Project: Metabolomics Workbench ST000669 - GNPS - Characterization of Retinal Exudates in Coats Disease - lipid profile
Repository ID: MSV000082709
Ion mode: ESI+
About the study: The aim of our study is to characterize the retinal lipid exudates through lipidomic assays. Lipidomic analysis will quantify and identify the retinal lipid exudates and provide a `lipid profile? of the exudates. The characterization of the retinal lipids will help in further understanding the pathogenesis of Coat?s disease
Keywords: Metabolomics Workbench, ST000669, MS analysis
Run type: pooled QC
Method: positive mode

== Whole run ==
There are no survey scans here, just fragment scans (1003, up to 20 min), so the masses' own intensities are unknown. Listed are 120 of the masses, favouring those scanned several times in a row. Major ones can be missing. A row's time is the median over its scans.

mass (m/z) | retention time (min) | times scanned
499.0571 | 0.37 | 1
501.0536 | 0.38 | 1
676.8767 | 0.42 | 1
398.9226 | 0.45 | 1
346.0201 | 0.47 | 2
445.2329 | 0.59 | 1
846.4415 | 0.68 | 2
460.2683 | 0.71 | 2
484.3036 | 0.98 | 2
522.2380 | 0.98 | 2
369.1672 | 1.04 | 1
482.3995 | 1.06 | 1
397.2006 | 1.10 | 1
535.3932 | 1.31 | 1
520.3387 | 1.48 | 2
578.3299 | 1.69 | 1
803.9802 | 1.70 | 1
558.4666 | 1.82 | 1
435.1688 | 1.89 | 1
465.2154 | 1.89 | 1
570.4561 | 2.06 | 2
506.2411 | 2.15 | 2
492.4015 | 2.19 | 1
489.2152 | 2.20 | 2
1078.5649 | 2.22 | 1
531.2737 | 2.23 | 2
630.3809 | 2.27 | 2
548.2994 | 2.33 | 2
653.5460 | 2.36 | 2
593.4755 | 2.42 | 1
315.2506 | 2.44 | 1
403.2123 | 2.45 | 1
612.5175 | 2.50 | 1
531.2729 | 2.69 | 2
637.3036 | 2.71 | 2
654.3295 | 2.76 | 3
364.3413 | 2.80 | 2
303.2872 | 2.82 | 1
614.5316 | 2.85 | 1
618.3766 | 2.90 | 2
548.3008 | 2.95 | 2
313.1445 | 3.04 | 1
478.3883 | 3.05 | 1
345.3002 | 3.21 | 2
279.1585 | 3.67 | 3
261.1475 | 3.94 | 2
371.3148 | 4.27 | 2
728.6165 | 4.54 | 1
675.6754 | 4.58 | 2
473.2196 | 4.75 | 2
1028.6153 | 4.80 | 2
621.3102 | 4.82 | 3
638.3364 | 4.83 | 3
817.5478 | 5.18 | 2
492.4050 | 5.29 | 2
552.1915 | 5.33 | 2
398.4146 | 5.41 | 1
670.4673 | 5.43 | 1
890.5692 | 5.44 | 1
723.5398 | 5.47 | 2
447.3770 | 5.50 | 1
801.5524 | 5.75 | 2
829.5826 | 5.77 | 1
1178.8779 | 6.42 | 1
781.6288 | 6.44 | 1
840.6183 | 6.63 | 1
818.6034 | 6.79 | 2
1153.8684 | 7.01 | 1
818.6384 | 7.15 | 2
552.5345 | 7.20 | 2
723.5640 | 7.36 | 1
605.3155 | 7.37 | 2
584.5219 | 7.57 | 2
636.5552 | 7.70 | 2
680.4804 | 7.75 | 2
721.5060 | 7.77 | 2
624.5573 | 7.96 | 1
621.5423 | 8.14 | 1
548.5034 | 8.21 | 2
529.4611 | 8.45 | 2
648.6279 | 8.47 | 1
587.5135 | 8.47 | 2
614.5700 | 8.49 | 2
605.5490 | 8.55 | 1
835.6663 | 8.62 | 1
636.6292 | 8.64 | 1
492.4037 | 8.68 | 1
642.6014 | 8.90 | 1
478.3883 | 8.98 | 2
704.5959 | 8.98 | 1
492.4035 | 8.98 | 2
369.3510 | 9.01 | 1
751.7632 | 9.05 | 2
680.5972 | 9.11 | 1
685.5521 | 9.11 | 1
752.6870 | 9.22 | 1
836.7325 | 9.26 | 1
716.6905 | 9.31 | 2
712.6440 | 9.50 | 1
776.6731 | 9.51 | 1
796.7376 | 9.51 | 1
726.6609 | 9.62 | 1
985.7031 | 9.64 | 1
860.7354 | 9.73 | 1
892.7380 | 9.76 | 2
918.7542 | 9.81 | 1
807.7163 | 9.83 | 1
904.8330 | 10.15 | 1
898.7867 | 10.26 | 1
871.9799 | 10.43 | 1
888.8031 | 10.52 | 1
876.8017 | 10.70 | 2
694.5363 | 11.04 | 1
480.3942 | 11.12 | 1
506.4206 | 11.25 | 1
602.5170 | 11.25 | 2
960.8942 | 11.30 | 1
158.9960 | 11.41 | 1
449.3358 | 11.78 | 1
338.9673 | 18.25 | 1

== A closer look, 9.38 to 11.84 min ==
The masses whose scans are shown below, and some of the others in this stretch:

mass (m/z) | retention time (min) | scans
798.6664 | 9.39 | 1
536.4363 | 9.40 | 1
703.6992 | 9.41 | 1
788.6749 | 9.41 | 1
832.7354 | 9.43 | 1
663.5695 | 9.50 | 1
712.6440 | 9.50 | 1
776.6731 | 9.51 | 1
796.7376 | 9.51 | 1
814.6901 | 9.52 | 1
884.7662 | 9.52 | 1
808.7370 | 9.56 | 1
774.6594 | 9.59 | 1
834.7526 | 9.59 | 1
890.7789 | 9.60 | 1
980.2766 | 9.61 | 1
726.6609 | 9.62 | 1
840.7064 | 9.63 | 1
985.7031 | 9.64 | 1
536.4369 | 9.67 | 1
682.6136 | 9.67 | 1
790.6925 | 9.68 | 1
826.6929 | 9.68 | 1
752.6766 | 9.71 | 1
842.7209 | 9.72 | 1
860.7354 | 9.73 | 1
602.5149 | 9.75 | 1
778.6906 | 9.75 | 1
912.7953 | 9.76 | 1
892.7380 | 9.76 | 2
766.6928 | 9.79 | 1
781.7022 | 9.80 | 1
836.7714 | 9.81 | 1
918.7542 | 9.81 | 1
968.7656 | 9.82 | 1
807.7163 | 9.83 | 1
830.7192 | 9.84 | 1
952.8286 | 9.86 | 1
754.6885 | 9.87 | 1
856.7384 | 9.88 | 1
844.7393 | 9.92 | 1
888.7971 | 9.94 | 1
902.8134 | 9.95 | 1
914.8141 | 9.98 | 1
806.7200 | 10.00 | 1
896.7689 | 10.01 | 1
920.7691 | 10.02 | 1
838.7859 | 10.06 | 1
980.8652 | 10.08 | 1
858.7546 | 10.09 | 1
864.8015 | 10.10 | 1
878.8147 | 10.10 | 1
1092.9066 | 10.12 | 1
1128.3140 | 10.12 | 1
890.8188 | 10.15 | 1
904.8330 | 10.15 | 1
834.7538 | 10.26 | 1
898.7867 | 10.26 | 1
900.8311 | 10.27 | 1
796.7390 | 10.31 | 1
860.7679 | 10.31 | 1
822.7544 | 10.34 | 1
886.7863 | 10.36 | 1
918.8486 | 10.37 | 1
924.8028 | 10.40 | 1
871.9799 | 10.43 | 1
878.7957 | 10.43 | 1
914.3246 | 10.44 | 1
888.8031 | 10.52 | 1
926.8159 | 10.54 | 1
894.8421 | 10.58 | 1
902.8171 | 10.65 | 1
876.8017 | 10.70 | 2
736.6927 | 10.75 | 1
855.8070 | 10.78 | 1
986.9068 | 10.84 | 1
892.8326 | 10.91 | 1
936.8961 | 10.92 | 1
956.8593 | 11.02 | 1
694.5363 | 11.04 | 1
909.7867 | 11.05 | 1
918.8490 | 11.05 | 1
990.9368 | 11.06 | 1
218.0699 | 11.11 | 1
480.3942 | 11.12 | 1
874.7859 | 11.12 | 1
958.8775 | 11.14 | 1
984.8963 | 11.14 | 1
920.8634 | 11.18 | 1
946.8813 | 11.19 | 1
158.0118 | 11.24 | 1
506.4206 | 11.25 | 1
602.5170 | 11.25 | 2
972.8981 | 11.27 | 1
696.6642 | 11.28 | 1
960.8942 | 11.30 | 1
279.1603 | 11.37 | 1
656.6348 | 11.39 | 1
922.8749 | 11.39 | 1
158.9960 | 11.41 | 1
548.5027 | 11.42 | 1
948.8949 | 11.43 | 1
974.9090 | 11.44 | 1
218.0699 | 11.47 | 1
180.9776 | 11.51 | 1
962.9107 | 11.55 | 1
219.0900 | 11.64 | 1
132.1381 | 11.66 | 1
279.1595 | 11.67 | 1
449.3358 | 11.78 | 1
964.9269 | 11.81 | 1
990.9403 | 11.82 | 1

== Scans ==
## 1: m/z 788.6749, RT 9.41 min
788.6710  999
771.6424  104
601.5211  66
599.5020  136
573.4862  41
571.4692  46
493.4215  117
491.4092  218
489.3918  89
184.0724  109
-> The ion is best explained as C49H90NO6+.
Peaks:
  m/z 489.3918 C31H53O4+
  m/z 491.4092 C31H55O4+
  m/z 493.4215 C31H57O4+
  m/z 571.4692 C37H63O4+
  m/z 573.4862 C37H65O4+
  m/z 599.5020 C39H67O4+
  m/z 601.5211 C39H69O4+
  m/z 788.6710 C49H90NO6+ precursor

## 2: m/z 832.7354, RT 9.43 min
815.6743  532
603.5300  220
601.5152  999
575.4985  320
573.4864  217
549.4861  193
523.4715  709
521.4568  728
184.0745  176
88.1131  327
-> Composition C52H98NO6+; not identified further. Estimated probability 0.97. Likely class: Glycerolipids.
Peaks:
  m/z 521.4568 C33H61O4+
  m/z 523.4715 C33H63O4+
  m/z 549.4861 C35H65O4+
  m/z 573.4864 C37H65O4+
  m/z 601.5152 C39H69O4+

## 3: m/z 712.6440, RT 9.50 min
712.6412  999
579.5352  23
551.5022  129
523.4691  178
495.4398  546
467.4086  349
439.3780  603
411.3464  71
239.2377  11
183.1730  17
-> triacylglycerol; TG 40:0; C43H82O6; [M+NH4]+. Sum composition; the individual chains are not resolved.
Peaks:
  m/z 411.3464 C25H47O4+
  m/z 439.3780 C27H51O4+
  m/z 467.4086 C29H55O4+
  m/z 495.4398 C31H59O4+
  m/z 523.4691 C33H63O4+
  m/z 551.5022 C35H67O4+
  m/z 712.6412 C43H86NO6+ precursor

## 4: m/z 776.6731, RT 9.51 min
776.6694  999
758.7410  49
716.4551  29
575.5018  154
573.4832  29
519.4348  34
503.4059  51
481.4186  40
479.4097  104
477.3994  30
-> Level 3: TG 45:3 | C48H86O6 | [M+NH4]+.
Peaks:
  m/z 479.4097 C30H55O4+
  m/z 503.4059 C32H55O4+
  m/z 575.5018 C37H67O4+
  m/z 776.6694 C48H90NO6+ precursor

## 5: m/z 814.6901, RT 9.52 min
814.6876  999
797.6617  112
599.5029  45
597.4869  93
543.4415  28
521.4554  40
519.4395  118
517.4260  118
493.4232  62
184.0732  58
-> Level 3: TG 48:5 | C51H88O6 | [M+NH4]+.
Peaks:
  m/z 493.4232 C31H57O4+
  m/z 517.4260 C33H57O4+
  m/z 519.4395 C33H59O4+
  m/z 521.4554 C33H61O4+
  m/z 543.4415 C35H59O4+
  m/z 597.4869 C39H65O4+
  m/z 599.5029 C39H67O4+
  m/z 797.6617 C51H89O6+ (loss of NH3)
  m/z 814.6876 C51H92NO6+ precursor

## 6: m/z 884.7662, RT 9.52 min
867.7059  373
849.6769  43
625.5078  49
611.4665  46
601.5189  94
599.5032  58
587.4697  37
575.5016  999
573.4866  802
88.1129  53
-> Lipid: TG 53:5 (C56H98O6, [M+NH4]+). Only the total of carbons and double bonds is known.
Peaks:
  m/z 88.1129 C5H14N+
  m/z 573.4866 C37H65O4+
  m/z 575.5016 C37H67O4+
  m/z 599.5032 C39H67O4+
  m/z 601.5189 C39H69O4+

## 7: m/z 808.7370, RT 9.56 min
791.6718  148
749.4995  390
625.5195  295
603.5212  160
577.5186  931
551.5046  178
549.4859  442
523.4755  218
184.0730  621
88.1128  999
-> Precursor ion composition C50H98NO6+; no structure assigned.
Peaks:
  m/z 88.1128 C5H14N+
  m/z 523.4755 C33H63O4+
  m/z 549.4859 C35H65O4+
  m/z 551.5046 C35H67O4+
  m/z 577.5186 C37H69O4+

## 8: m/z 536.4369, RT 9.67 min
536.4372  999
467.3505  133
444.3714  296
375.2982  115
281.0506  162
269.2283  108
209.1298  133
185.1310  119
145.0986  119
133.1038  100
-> Formula: undetermined. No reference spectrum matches.

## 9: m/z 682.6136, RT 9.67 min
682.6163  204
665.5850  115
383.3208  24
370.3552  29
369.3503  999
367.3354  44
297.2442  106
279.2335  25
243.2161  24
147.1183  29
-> [M+NH4]+ of CE 18:2;O, C45H76O3. Estimated probability 0.98.
Peaks:
  m/z 297.2442 C18H33O3+
  m/z 367.3354 C27H43+
  m/z 369.3503 C27H45+
  m/z 665.5850 C45H77O3+ (loss of NH3)
  m/z 682.6163 C45H80NO3+ precursor

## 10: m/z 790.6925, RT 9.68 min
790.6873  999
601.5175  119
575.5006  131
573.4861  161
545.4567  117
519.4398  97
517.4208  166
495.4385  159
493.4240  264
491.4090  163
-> [M+NH4]+ of TG 46:3, C49H88O6 (rule-based lipid annotation).
Peaks:
  m/z 491.4090 C31H55O4+
  m/z 493.4240 C31H57O4+
  m/z 495.4385 C31H59O4+
  m/z 519.4398 C33H59O4+
  m/z 545.4567 C35H61O4+
  m/z 573.4861 C37H65O4+
  m/z 575.5006 C37H67O4+
  m/z 601.5175 C39H69O4+
  m/z 790.6873 C49H92NO6+ precursor

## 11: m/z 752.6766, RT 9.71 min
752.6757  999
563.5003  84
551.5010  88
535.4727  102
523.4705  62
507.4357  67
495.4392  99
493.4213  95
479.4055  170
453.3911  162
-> Composition C46H90NO6+; not identified further. Estimated probability 1.00. Likely class: Glycerolipids.
Peaks:
  m/z 453.3911 C28H53O4+
  m/z 495.4392 C31H59O4+
  m/z 523.4705 C33H63O4+
  m/z 535.4727 C34H63O4+
  m/z 551.5010 C35H67O4+
  m/z 563.5003 C36H67O4+
  m/z 752.6757 C46H90NO6+ precursor

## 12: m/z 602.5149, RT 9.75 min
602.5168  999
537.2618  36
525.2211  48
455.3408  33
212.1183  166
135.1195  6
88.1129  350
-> Low-mass fragments fit 88.1129 C5H14N+. Tentative formulas, best first: C38H68NO4+ 0.28. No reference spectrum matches.

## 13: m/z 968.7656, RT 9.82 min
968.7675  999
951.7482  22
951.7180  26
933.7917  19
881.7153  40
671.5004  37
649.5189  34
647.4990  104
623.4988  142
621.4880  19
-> Lipid: TG 60:12 (C63H98O6, [M+NH4]+). Sum composition; the individual chains are not resolved.
Peaks:
  m/z 621.4880 C41H65O4+
  m/z 647.4990 C43H67O4+
  m/z 649.5189 C43H69O4+
  m/z 671.5004 C45H67O4+
  m/z 951.7482 C63H99O6+ (loss of NH3)
  m/z 968.7675 C63H102NO6+ precursor

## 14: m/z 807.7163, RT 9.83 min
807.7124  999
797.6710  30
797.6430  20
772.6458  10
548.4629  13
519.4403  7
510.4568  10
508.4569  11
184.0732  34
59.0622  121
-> Composition C49H95N2O6+; not identified further. Another ion of the same compound would help confirm this.

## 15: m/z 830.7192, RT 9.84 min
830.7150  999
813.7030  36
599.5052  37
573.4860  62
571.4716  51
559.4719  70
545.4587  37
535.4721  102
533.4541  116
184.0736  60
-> Level 3: TG 49:4 | C52H92O6 | [M+NH4]+. Only the total of carbons and double bonds is known.
Peaks:
  m/z 533.4541 C34H61O4+
  m/z 535.4721 C34H63O4+
  m/z 545.4587 C35H61O4+
  m/z 559.4719 C36H63O4+
  m/z 571.4716 C37H63O4+
  m/z 573.4860 C37H65O4+
  m/z 599.5052 C39H67O4+
  m/z 830.7150 C52H96NO6+ precursor

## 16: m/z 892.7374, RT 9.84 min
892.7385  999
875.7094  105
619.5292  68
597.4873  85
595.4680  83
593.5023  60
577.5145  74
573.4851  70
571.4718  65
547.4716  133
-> Composition C57H98NO6+; not identified further. Estimated probability 0.98. Likely class: Glycerolipids.
Peaks:
  m/z 547.4716 C35H63O4+
  m/z 571.4718 C37H63O4+
  m/z 573.4851 C37H65O4+
  m/z 593.5023 C36H67NO5+•
  m/z 595.4680 C39H63O4+
  m/z 597.4873 C39H65O4+
  m/z 619.5292 C39H71O5+
  m/z 875.7094 C57H95O6+ (loss of NH3)
  m/z 892.7385 C57H98NO6+ precursor

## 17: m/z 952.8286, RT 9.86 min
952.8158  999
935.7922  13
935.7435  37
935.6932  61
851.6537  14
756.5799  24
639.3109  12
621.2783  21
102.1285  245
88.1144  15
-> Best ion formula, uncertain: C61H110NO6+. A better scan would help confirm this. Estimated probability 0.73.

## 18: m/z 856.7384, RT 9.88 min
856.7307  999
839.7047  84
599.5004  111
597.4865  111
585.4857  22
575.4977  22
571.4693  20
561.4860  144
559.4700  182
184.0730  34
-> The ion is best explained as C54H98NO6+.
Peaks:
  m/z 559.4700 C36H63O4+
  m/z 561.4860 C36H65O4+
  m/z 571.4693 C37H63O4+
  m/z 585.4857 C38H65O4+
  m/z 597.4865 C39H65O4+
  m/z 599.5004 C39H67O4+
  m/z 856.7307 C54H98NO6+ precursor

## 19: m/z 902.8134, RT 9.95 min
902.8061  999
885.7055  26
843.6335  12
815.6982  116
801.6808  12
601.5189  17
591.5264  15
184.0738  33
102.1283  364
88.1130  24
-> Low-mass fragments fit 102.1283 C6H16N+, 88.1130 C5H14N+. Formula: undetermined. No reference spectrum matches.

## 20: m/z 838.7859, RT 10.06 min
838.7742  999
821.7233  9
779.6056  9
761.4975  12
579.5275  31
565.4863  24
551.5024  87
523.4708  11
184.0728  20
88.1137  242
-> Composition C52H104NO6+; not identified further. A better scan would help confirm this.

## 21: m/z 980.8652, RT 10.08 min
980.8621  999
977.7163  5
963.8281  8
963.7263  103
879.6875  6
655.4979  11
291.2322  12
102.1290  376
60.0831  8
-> Best ion formula, uncertain: C63H114NO6+. A better scan would help confirm this.

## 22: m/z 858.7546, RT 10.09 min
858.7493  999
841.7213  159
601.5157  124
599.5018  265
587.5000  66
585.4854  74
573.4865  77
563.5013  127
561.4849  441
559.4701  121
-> Composition C54H100NO6+; not identified further. Estimated probability 1.00. Likely class: Glycerolipids.
Peaks:
  m/z 559.4701 C36H63O4+
  m/z 561.4849 C36H65O4+
  m/z 563.5013 C36H67O4+
  m/z 573.4865 C37H65O4+
  m/z 585.4854 C38H65O4+
  m/z 587.5000 C38H67O4+
  m/z 599.5018 C39H67O4+
  m/z 601.5157 C39H69O4+
  m/z 858.7493 C54H100NO6+ precursor

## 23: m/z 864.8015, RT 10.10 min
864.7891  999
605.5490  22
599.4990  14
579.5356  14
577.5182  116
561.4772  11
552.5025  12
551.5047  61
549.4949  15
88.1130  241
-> Composition C54H106NO6+; not identified further. Estimated probability 0.98. Likely class: Glycerolipids.
Peaks:
  m/z 551.5047 C35H67O4+
  m/z 552.5025 C34H66NO4+
  m/z 577.5182 C37H69O4+
  m/z 579.5356 C37H71O4+
  m/z 605.5490 C39H73O4+

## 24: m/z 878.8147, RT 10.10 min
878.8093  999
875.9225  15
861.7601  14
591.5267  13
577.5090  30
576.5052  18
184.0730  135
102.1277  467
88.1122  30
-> Best ion formula, uncertain: C55H108NO6+. Estimated probability 0.81. Likely class: Glycerolipids.

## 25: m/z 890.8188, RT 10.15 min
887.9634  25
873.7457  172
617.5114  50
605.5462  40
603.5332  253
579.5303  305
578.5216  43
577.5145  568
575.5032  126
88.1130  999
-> Composition C56H108NO6+; not identified further. Estimated probability 0.96. Likely class: Glycerolipids. A better scan would help confirm this.
Peaks:
  m/z 575.5032 C37H67O4+
  m/z 603.5332 C39H71O4+
  m/z 605.5462 C39H73O4+

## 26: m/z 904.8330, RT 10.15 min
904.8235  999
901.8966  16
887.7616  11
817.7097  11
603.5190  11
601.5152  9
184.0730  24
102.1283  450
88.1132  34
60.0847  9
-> Low-mass fragments fit 102.1283 C6H16N+, 88.1132 C5H14N+. Formula: undetermined. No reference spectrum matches.

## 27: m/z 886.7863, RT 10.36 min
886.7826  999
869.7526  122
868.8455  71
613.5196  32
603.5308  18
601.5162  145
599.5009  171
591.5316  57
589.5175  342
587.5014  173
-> Composition C56H104NO6+; not identified further. Estimated probability 1.00. Likely class: Glycerolipids.
Peaks:
  m/z 587.5014 C38H67O4+
  m/z 589.5175 C38H69O4+
  m/z 591.5316 C38H71O4+
  m/z 599.5009 C39H67O4+
  m/z 601.5162 C39H69O4+
  m/z 603.5308 C39H71O4+
  m/z 613.5196 C40H69O4+
  m/z 886.7826 C56H104NO6+ precursor

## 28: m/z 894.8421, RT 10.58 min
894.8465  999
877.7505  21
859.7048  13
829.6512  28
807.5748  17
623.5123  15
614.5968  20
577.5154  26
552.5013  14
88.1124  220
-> Composition C56H112NO6+; not identified further. Estimated probability 0.91. Likely class: Glycerolipids. A better scan would help confirm this.
Peaks:
  m/z 552.5013 C34H66NO4+
  m/z 894.8465 C56H112NO6+ precursor

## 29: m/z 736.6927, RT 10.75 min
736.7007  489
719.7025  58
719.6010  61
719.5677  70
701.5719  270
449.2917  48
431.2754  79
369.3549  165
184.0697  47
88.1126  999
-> Best ion formula, uncertain: C50H90NO2+. A better scan would help confirm this. Estimated probability 0.71.

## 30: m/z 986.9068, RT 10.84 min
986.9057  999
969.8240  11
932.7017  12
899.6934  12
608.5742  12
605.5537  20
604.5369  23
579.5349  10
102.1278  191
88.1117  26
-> Best ion formula, uncertain: C63H120NO6+. Estimated probability 0.73.
Peaks:
  m/z 579.5349 C37H71O4+
  m/z 605.5537 C39H73O4+
  m/z 986.9057 C63H120NO6+ precursor

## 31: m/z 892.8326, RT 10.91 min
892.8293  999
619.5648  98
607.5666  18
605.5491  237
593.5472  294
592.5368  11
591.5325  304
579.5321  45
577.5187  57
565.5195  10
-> Lipid: TG 53:1 (C56H106O6, [M+NH4]+). Only the total of carbons and double bonds is known.
Peaks:
  m/z 577.5187 C37H69O4+
  m/z 579.5321 C37H71O4+
  m/z 591.5325 C38H71O4+
  m/z 593.5472 C38H73O4+
  m/z 605.5491 C39H73O4+
  m/z 607.5666 C39H75O4+
  m/z 619.5648 C40H75O4+
  m/z 892.8293 C56H110NO6+ precursor

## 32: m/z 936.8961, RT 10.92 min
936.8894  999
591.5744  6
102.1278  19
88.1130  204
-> Best ion formula, uncertain: C59H118NO6+. A better scan would help confirm this. Estimated probability 0.73.

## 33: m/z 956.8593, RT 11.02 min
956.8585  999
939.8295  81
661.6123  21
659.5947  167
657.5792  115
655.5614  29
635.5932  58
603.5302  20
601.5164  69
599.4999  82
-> Composition C61H114NO6+; not identified further. Estimated probability 1.00.
Peaks:
  m/z 599.4999 C39H67O4+
  m/z 601.5164 C39H69O4+
  m/z 635.5932 C41H79O4+
  m/z 655.5614 C43H75O4+
  m/z 657.5792 C43H77O4+
  m/z 659.5947 C43H79O4+
  m/z 661.6123 C43H81O4+
  m/z 956.8585 C61H114NO6+ precursor

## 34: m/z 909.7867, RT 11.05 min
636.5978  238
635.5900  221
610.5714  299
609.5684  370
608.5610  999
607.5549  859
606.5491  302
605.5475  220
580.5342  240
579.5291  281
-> Best ion formula, uncertain: C57H106NaO6+.

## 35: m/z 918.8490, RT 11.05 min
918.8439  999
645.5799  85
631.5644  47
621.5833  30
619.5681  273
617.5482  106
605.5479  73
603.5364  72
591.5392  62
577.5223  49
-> [M+NH4]+ of TG 55:2, C58H108O6 (rule-based lipid annotation). Sum composition; the individual chains are not resolved.
Peaks:
  m/z 577.5223 C37H69O4+
  m/z 603.5364 C39H71O4+
  m/z 605.5479 C39H73O4+
  m/z 617.5482 C40H73O4+
  m/z 619.5681 C40H75O4+
  m/z 621.5833 C40H77O4+
  m/z 631.5644 C41H75O4+
  m/z 645.5799 C42H77O4+
  m/z 918.8439 C58H112NO6+ precursor

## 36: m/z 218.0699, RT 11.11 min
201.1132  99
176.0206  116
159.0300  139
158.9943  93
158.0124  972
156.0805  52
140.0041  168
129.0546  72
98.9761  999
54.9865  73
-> Reads as calcium adduct ion (CaC7H16NO4+). Estimated probability 0.62.

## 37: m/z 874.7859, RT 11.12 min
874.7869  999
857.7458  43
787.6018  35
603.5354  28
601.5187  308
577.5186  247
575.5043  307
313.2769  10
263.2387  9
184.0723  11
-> Level 3: TG 52:3 | C55H100O6 | [M+NH4]+. Sum composition; the individual chains are not resolved.
Peaks:
  m/z 575.5043 C37H67O4+
  m/z 577.5186 C37H69O4+
  m/z 601.5187 C39H69O4+
  m/z 603.5354 C39H71O4+
  m/z 874.7869 C55H104NO6+ precursor

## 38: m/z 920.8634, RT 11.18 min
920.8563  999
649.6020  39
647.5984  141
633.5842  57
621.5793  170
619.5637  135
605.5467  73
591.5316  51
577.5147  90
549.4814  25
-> Level 4: C58H114NO6+.
Peaks:
  m/z 591.5316 C38H71O4+
  m/z 605.5467 C39H73O4+
  m/z 619.5637 C40H75O4+
  m/z 621.5793 C40H77O4+
  m/z 633.5842 C41H77O4+
  m/z 647.5984 C42H79O4+
  m/z 920.8563 C58H114NO6+ precursor

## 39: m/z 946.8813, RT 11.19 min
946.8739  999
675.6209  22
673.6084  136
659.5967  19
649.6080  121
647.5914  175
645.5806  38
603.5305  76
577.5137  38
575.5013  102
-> Level 3: TG 57:2 | C60H112O6 | [M+NH4]+. Sum composition; the individual chains are not resolved.
Peaks:
  m/z 575.5013 C37H67O4+
  m/z 603.5305 C39H71O4+
  m/z 645.5806 C42H77O4+
  m/z 659.5967 C43H79O4+
  m/z 673.6084 C44H81O4+
  m/z 675.6209 C43H81NO4+•
  m/z 946.8739 C60H116NO6+ precursor

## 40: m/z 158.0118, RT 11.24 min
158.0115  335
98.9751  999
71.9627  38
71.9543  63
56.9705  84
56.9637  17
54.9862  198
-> Likely inorganic or metal-containing ion. Estimated probability 0.80.

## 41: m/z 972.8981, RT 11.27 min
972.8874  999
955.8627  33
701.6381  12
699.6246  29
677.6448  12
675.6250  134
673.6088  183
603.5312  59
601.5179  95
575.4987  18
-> [M+NH4]+ of TG 59:3, C62H114O6 (rule-based lipid annotation). Sum composition; the individual chains are not resolved.
Peaks:
  m/z 601.5179 C39H69O4+
  m/z 603.5312 C39H71O4+
  m/z 673.6088 C44H81O4+
  m/z 675.6250 C44H83O4+
  m/z 677.6448 C44H85O4+
  m/z 699.6246 C46H83O4+
  m/z 955.8627 C62H115O6+ (loss of NH3)
  m/z 972.8874 C62H118NO6+ precursor

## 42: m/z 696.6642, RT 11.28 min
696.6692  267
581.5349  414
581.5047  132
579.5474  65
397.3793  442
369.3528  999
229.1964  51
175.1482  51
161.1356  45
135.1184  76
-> Lipid: CE 20:1 (C47H82O2, [M+NH4]+). Double-bond position and branching are not determined.
Peaks:
  m/z 175.1482 C13H19+
  m/z 229.1964 C17H25+
  m/z 369.3528 C27H45+
  m/z 579.5474 C41H71O+
  m/z 696.6692 C47H86NO2+ precursor

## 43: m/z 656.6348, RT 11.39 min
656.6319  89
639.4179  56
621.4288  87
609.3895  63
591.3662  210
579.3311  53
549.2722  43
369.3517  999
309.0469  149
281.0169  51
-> CE 17:0, C44H78O2, [M+NH4]+; cholesteryl ester by its class-specific fragments.
Peaks:
  m/z 369.3517 C27H45+
  m/z 656.6319 C44H82NO2+ precursor

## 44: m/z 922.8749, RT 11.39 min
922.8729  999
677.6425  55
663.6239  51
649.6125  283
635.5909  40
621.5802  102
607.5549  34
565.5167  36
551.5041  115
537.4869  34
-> Lipid: TG 55:0 (C58H112O6, [M+NH4]+).
Peaks:
  m/z 537.4869 C34H65O4+
  m/z 551.5041 C35H67O4+
  m/z 565.5167 C36H69O4+
  m/z 621.5802 C40H77O4+
  m/z 649.6125 C42H81O4+
  m/z 663.6239 C43H83O4+
  m/z 677.6425 C44H85O4+
  m/z 922.8729 C58H116NO6+ precursor

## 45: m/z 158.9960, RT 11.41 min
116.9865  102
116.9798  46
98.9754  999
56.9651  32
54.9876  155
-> Likely inorganic or metal-containing ion. Estimated probability 0.80.

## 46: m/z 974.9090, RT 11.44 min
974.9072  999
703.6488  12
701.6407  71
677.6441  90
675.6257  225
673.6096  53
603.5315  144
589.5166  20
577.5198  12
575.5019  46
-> Level 3: TG 59:2 | C62H116O6 | [M+NH4]+. Only the total of carbons and double bonds is known.
Peaks:
  m/z 575.5019 C37H67O4+
  m/z 577.5198 C37H69O4+
  m/z 589.5166 C38H69O4+
  m/z 603.5315 C39H71O4+
  m/z 673.6096 C44H81O4+
  m/z 675.6257 C44H83O4+
  m/z 677.6441 C44H85O4+
  m/z 701.6407 C46H85O4+
  m/z 974.9072 C62H120NO6+ precursor

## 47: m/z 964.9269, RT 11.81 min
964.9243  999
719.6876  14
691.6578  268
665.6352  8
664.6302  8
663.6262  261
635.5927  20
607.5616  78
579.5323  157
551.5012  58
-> Level 3: TG 58:0 | C61H118O6 | [M+NH4]+.
Peaks:
  m/z 551.5012 C35H67O4+
  m/z 579.5323 C37H71O4+
  m/z 607.5616 C39H75O4+
  m/z 635.5927 C41H79O4+
  m/z 663.6262 C43H83O4+
  m/z 691.6578 C45H87O4+
  m/z 719.6876 C47H91O4+
  m/z 964.9243 C61H122NO6+ precursor

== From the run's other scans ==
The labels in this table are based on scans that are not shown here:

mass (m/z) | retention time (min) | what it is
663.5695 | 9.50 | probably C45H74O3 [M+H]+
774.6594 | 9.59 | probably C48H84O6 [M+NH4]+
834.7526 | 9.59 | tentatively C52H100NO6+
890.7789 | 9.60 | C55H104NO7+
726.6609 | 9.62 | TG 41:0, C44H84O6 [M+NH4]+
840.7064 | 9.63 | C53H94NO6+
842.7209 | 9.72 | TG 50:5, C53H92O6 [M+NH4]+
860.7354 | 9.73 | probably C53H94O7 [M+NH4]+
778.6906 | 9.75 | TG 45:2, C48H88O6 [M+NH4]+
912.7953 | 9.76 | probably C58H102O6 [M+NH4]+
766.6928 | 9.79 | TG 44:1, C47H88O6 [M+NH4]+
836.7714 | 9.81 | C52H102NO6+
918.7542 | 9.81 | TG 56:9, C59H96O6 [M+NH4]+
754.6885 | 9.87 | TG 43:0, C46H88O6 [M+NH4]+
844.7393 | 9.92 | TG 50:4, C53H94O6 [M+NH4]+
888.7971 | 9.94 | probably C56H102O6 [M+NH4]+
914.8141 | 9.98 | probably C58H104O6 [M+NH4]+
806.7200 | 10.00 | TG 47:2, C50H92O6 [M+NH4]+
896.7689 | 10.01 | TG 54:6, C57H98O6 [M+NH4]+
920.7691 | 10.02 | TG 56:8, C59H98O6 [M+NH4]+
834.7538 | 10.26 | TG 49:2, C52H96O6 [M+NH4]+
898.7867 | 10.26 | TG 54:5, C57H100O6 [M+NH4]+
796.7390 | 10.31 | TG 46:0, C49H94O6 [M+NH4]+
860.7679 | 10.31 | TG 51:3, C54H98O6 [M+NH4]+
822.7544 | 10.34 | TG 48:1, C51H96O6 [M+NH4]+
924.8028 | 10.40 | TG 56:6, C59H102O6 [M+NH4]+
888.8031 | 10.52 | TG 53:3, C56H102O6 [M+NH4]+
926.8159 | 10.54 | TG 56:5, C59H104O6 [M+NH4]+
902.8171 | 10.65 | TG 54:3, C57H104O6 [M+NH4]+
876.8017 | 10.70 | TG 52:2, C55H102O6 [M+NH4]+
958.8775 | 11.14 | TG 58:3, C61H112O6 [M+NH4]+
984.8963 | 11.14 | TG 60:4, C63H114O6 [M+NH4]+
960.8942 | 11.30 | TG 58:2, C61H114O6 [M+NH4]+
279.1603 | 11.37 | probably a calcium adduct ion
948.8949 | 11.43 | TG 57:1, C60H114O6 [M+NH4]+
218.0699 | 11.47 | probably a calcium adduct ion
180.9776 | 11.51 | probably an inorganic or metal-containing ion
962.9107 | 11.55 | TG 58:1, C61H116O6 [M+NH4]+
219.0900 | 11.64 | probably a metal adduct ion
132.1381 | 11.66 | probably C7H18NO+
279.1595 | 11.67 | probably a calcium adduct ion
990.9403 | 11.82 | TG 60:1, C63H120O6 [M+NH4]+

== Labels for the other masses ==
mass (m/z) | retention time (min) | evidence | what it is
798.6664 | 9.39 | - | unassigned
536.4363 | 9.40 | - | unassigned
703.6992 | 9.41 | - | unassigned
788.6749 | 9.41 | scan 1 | C49H90NO6+
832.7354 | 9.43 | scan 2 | C52H98NO6+
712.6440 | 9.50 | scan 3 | TG 40:0, C43H82O6 [M+NH4]+
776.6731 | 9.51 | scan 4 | TG 45:3, C48H86O6 [M+NH4]+
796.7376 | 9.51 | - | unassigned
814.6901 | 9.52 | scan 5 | TG 48:5, C51H88O6 [M+NH4]+
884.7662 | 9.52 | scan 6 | TG 53:5, C56H98O6 [M+NH4]+
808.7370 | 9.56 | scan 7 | C50H98NO6+
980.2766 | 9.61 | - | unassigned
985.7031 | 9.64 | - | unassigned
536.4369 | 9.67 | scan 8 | unassigned
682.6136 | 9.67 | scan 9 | CE 18:2;O, C45H76O3 [M+NH4]+
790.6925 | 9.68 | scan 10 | TG 46:3, C49H88O6 [M+NH4]+
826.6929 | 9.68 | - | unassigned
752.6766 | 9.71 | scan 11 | C46H90NO6+
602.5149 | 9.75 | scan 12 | unassigned
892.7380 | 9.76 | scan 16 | C57H98NO6+
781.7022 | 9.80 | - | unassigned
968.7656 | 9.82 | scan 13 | TG 60:12, C63H98O6 [M+NH4]+
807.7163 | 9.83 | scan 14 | probably C49H95N2O6+
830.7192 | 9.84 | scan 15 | TG 49:4, C52H92O6 [M+NH4]+
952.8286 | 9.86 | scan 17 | tentatively C61H110NO6+
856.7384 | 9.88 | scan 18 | C54H98NO6+
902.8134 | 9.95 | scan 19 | unassigned
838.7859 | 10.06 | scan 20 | probably C52H104NO6+
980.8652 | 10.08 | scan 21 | tentatively C63H114NO6+
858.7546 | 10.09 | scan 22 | C54H100NO6+
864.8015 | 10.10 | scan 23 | C54H106NO6+
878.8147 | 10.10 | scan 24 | tentatively C55H108NO6+
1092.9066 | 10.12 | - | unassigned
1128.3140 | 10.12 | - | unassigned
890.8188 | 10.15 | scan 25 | probably C56H108NO6+
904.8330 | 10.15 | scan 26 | unassigned
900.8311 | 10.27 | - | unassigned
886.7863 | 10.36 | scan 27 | C56H104NO6+
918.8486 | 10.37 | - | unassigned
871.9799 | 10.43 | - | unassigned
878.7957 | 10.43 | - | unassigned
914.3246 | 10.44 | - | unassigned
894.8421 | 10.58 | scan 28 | probably C56H112NO6+
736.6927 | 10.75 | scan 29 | tentatively C50H90NO2+
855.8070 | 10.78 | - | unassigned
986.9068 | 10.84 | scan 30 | tentatively C63H120NO6+
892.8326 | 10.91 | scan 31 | TG 53:1, C56H106O6 [M+NH4]+
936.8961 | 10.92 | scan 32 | tentatively C59H118NO6+
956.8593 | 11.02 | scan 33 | C61H114NO6+
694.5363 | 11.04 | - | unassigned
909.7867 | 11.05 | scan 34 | tentatively C57H106NaO6+
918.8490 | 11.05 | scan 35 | TG 55:2, C58H108O6 [M+NH4]+
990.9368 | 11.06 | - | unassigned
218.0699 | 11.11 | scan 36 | probably a calcium adduct ion
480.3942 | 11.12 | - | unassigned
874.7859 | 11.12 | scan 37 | TG 52:3, C55H100O6 [M+NH4]+
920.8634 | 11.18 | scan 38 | C58H114NO6+
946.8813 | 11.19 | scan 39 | TG 57:2, C60H112O6 [M+NH4]+
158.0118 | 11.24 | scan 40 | probably an inorganic or metal-containing ion
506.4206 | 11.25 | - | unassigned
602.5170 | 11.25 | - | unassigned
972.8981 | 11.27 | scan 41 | TG 59:3, C62H114O6 [M+NH4]+
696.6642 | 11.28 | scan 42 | CE 20:1, C47H82O2 [M+NH4]+
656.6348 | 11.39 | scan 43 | CE 17:0, C44H78O2 [M+NH4]+
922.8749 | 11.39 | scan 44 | TG 55:0, C58H112O6 [M+NH4]+
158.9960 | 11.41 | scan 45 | probably an inorganic or metal-containing ion
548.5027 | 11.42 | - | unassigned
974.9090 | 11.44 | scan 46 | TG 59:2, C62H116O6 [M+NH4]+
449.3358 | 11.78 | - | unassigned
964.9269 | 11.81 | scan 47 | TG 58:0, C61H118O6 [M+NH4]+